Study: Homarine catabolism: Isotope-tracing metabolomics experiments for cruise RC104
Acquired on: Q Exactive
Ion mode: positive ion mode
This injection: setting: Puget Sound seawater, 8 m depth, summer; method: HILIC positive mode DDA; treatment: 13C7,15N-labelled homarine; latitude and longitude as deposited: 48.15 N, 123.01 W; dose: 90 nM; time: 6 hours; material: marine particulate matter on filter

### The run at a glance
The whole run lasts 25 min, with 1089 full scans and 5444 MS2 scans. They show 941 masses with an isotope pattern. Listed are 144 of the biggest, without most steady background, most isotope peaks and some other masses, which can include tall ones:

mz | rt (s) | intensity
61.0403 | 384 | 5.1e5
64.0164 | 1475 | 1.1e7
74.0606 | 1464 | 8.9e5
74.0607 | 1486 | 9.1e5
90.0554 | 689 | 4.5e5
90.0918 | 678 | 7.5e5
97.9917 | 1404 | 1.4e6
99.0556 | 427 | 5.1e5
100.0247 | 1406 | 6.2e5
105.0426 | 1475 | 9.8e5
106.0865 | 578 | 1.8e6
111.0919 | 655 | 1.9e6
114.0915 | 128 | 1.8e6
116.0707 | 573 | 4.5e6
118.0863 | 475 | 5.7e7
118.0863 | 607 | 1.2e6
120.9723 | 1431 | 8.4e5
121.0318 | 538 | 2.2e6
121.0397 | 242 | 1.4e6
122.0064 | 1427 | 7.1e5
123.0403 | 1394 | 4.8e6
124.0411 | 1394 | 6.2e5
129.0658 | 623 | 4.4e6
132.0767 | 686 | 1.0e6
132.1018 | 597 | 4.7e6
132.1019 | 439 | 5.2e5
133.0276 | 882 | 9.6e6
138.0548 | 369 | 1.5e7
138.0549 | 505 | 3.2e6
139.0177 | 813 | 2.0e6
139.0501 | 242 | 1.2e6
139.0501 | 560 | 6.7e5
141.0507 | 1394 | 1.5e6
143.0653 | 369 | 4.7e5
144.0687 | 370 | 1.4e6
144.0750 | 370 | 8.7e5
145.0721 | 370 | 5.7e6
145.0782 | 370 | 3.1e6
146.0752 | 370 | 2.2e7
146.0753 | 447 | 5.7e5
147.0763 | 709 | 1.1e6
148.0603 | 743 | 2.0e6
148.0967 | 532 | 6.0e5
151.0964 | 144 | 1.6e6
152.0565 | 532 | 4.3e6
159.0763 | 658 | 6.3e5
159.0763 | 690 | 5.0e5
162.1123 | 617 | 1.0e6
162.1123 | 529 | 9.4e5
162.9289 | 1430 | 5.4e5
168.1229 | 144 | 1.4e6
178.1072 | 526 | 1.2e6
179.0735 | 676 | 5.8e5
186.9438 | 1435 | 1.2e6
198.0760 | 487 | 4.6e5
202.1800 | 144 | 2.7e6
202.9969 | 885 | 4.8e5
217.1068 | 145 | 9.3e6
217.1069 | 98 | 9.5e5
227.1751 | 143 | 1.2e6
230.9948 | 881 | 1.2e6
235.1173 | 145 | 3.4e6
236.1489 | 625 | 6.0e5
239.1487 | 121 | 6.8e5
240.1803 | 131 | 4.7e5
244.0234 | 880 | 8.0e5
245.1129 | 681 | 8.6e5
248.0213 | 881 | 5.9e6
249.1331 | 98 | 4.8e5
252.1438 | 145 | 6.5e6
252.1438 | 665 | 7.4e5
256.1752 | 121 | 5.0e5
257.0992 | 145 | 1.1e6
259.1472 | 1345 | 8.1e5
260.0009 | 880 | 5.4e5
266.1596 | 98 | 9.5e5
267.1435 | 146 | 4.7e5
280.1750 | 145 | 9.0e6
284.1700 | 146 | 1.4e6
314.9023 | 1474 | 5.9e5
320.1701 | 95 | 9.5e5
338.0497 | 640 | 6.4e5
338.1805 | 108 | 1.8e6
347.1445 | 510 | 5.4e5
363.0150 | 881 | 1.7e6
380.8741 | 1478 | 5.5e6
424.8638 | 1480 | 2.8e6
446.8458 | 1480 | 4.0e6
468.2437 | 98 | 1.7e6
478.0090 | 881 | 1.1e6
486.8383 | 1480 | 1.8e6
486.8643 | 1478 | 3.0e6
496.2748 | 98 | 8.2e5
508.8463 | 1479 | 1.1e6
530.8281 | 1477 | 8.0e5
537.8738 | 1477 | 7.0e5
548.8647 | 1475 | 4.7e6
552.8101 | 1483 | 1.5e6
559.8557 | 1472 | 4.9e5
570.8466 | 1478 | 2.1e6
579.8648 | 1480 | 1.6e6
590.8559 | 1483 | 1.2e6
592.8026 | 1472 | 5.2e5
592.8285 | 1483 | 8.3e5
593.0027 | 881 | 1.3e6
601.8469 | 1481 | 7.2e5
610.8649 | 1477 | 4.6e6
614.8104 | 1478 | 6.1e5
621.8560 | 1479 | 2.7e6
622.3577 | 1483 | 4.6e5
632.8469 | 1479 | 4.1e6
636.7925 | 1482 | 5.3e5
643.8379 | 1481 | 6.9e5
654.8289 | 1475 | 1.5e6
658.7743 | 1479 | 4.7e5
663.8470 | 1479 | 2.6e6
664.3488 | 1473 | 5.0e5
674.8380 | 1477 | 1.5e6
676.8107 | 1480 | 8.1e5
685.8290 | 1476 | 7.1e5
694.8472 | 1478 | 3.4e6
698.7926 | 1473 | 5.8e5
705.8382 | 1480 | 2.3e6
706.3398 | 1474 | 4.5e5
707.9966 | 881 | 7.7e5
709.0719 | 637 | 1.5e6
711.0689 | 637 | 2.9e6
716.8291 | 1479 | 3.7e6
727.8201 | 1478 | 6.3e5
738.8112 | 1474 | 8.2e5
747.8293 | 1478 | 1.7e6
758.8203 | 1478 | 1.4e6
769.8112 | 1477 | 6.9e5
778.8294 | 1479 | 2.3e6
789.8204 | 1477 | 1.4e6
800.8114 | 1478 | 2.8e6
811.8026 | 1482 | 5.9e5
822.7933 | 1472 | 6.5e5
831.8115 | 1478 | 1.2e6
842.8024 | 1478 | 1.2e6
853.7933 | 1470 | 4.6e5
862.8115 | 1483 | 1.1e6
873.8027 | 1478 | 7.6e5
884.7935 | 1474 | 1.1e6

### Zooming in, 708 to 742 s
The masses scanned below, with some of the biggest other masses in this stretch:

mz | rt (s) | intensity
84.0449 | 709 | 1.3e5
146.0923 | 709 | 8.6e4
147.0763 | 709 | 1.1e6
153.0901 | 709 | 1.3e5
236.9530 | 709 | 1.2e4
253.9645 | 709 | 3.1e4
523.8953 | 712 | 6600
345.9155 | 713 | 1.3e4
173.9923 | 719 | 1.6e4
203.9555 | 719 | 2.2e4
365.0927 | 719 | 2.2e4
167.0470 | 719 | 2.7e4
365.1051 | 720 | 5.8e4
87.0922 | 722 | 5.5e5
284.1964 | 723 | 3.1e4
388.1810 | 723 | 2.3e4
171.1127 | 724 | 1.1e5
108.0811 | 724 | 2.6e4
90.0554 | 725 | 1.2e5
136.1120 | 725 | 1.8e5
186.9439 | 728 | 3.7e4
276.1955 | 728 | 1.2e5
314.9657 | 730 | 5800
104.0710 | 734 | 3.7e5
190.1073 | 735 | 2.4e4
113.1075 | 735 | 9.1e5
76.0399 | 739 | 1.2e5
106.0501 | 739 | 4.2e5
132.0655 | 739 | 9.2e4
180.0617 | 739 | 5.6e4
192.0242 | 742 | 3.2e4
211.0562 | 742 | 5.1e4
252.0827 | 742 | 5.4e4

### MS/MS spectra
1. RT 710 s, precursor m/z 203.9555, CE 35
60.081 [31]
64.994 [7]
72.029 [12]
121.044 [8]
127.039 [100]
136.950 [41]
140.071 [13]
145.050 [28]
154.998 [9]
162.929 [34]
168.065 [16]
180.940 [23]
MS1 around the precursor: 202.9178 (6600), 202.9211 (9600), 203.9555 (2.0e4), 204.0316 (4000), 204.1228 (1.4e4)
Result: Formula: undetermined. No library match. The spectrum may be mixed.

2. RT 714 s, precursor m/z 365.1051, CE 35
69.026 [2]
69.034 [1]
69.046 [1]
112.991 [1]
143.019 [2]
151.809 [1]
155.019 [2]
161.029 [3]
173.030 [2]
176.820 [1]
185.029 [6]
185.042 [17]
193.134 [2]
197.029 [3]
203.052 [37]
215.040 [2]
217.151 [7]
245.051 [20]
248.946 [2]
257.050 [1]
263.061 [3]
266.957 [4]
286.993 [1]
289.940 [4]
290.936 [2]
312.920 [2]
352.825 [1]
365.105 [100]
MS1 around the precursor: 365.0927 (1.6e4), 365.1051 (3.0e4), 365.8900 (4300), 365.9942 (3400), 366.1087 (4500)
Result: Composition C12H22NaO11+; not identified further. Confidence 0.98.

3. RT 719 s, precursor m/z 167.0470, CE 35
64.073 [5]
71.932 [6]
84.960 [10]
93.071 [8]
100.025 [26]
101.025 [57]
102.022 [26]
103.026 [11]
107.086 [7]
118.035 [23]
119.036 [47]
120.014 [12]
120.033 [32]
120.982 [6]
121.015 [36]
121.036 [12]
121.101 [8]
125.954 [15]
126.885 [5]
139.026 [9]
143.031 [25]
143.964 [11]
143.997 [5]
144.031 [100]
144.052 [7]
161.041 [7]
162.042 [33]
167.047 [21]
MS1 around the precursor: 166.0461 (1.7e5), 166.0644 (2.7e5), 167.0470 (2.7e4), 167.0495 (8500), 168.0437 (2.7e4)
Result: Formula: undetermined. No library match. The spectrum may be mixed.

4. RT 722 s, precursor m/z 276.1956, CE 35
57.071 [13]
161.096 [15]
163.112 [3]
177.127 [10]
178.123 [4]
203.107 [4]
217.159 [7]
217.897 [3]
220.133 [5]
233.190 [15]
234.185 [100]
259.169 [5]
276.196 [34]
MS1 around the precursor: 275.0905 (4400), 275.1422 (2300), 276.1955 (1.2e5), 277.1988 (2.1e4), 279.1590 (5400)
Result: Composition C17H26NO2+; not identified further. Confidence 0.93.
Possible structures for C17H25NO2 [M+H]+ (probability): CC(C)(C)c1cc(C2CC(=O)N2)cc(C(C)(C)C)c1O (in silico): 10% | 3-(3,5-ditert-butyl-2-hydroxyphenyl)prop-2-enamide, CC(C)(C)c1cc(C=CC(N)=O)c(O)c(C(C)(C)C)c1: 3% | something else: 87%

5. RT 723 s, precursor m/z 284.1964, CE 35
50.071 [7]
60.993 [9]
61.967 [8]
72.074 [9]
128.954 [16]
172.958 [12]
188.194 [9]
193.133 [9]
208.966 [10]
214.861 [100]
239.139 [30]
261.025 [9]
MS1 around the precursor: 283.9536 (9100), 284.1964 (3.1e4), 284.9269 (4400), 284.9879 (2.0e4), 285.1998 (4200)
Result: Reads as inorganic or metal-containing ion. A better scan would help confirm this. Confidence 0.78.

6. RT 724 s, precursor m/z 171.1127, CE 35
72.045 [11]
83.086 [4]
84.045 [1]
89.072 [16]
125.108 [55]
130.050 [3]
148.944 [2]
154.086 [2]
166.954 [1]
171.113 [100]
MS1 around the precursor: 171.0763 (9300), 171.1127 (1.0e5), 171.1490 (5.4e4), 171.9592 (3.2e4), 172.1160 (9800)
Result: Likely formula C8H14N2O2 ([M+H]+, ion C8H15N2O2+). Confidence 0.84. Class: Carboxylic acids and derivatives.

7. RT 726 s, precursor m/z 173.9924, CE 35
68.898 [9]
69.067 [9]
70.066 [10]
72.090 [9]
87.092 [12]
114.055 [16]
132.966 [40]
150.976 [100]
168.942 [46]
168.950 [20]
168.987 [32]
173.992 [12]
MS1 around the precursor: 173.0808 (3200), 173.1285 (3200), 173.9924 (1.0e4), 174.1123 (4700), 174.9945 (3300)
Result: Reads as inorganic or metal-containing ion. Confidence 0.80.

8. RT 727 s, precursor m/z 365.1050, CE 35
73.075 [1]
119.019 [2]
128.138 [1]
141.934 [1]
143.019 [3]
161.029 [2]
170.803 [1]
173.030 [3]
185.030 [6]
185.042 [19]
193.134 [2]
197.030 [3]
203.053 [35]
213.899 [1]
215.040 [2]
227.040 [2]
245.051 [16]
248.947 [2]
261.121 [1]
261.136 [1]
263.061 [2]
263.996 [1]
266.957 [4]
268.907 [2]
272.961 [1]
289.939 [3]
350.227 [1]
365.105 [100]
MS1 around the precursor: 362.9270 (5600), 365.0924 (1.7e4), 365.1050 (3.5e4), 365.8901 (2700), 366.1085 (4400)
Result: Composition C12H22NaO11+; not identified further. Confidence 0.99.

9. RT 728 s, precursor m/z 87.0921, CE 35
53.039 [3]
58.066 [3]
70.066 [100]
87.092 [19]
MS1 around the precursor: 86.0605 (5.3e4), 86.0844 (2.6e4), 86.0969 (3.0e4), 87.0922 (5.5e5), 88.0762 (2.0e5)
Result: Losses from the precursor: NH3 to 70.066. Likely formula C4H10N2 ([M+H]+, ion C4H11N2+). Confidence 0.85.
Possible structures for C4H10N2 [M+H]+ (probability): 2-methylprop-1-ene-1,1-diamine, CC(C)=C(N)N: 11% | 1-imino-2-methylpropan-2-amine, CC(C)(N)C=N: 4% | but-3-ene-1,1-diamine, C=CCC(N)N: 4% | 2-(methylideneamino)propan-2-amine, C=NC(C)(C)N: 4% | pyrrolidin-3-amine, NC1CCNC1: 3% | something else: 74%

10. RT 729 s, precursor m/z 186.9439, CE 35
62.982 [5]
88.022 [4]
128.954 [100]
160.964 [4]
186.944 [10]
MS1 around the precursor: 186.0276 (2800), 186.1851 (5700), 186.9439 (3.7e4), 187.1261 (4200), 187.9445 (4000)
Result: Reads as inorganic or metal-containing ion. Confidence 0.80.

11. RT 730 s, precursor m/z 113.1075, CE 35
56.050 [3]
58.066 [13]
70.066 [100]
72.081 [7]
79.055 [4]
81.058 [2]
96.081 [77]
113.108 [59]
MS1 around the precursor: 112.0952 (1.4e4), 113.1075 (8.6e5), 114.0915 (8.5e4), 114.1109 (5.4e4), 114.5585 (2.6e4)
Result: Likely formula C6H12N2 ([M+H]+, ion C6H13N2+). Confidence 0.96.

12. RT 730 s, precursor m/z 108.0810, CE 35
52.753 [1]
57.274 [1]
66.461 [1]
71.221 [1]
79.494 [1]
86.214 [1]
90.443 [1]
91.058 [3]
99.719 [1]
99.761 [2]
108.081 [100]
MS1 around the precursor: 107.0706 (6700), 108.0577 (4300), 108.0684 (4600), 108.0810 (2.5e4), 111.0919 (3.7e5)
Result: Ion formula probably C7H10N+. A better scan would help confirm this.

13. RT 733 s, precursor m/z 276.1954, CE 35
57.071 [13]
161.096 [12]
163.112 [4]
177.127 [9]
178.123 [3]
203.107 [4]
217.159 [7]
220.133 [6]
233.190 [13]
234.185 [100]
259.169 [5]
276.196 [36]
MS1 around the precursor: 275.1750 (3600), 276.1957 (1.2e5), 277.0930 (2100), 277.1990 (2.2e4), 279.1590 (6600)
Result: Composition C17H26NO2+; not identified further. Confidence 0.93.
Possible structures for C17H25NO2 [M+H]+ (probability): CC(C)(C)c1cc(C2CC(=O)N2)cc(C(C)(C)C)c1O (in silico): 10% | 3-(3,5-ditert-butyl-2-hydroxyphenyl)prop-2-enamide, CC(C)(C)c1cc(C=CC(N)=O)c(O)c(C(C)(C)C)c1: 3% | something else: 87%

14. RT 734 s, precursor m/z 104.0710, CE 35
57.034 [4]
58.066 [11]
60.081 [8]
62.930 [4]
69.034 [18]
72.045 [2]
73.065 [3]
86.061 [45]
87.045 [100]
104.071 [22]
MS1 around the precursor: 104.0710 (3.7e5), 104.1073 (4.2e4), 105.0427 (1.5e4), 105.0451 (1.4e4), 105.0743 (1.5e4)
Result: Losses from the precursor: NH3 to 87.045, H2O to 86.061, H2O + NH3 to 69.034, CH2O2 to 58.066. [M+H]+ of C4H9NO2, probably gamma-Aminobutyric acid, NCCCC(=O)O. Confidence 0.74.
Possible structures for C4H9NO2 [M+H]+ (probability): gamma-Aminobutyric acid, NCCCC(=O)O: 74% | something else: 26%

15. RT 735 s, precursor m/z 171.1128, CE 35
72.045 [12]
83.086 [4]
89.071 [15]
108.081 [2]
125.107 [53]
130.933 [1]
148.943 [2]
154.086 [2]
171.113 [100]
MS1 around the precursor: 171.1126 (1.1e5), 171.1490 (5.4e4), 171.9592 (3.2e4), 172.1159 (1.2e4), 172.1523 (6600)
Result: Likely formula C8H14N2O2 ([M+H]+, ion C8H15N2O2+). Confidence 0.84. Class: Carboxylic acids and derivatives.

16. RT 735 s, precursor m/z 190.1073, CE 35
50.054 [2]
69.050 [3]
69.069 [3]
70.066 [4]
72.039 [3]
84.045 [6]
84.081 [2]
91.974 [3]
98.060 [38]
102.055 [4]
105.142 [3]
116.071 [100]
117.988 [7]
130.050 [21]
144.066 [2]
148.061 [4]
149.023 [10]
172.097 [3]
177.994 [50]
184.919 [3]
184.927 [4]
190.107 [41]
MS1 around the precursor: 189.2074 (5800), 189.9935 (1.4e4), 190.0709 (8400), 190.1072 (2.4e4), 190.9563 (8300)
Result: Composition C8H16NO4+; not identified further. Confidence 1.00.

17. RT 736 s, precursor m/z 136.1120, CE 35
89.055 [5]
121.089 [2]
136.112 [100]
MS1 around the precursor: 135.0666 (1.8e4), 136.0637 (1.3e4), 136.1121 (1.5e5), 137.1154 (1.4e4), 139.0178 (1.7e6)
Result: Ion formula probably C9H14N+.

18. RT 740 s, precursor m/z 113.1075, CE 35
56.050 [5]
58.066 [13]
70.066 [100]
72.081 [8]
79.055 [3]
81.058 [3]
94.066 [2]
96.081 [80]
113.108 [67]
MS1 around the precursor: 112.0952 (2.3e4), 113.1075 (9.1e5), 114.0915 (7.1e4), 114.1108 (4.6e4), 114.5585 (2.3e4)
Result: Likely formula C6H12N2 ([M+H]+, ion C6H13N2+). Confidence 0.96.

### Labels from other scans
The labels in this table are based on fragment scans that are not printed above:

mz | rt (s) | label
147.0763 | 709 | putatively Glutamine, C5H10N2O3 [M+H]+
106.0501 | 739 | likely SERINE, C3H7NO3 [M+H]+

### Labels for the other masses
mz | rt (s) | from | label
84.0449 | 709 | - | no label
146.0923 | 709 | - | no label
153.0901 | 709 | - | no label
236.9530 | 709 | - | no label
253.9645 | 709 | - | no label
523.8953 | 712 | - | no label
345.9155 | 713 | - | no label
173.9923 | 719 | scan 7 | probably an inorganic or metal-containing ion
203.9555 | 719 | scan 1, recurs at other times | no label (perhaps background, or a peak's tail)
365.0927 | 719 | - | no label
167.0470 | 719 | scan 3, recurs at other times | no label (perhaps background, or a peak's tail)
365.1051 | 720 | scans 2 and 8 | C12H22NaO11+
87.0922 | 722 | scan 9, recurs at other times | probably C4H10N2 [M+H]+ (perhaps background, or a peak's tail)
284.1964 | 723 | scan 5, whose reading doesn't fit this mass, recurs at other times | no label (perhaps background, or a peak's tail)
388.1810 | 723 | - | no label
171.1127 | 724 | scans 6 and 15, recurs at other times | probably C8H14N2O2 [M+H]+ (perhaps background, or a peak's tail)
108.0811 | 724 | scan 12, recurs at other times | tentatively C7H10N+ (perhaps background, or a peak's tail)
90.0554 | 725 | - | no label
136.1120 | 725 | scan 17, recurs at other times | tentatively C9H14N+ (perhaps background, or a peak's tail)
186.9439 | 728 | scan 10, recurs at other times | probably an inorganic or metal-containing ion (perhaps background, or a peak's tail)
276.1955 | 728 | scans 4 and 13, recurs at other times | C17H26NO2+ (perhaps background, or a peak's tail)
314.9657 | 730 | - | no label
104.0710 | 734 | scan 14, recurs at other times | likely gamma-Aminobutyric acid, C4H9NO2 [M+H]+ (perhaps background, or a peak's tail)
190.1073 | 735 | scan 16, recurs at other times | C8H16NO4+ (perhaps background, or a peak's tail)
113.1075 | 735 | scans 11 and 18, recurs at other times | probably C6H12N2 [M+H]+ (perhaps background, or a peak's tail)
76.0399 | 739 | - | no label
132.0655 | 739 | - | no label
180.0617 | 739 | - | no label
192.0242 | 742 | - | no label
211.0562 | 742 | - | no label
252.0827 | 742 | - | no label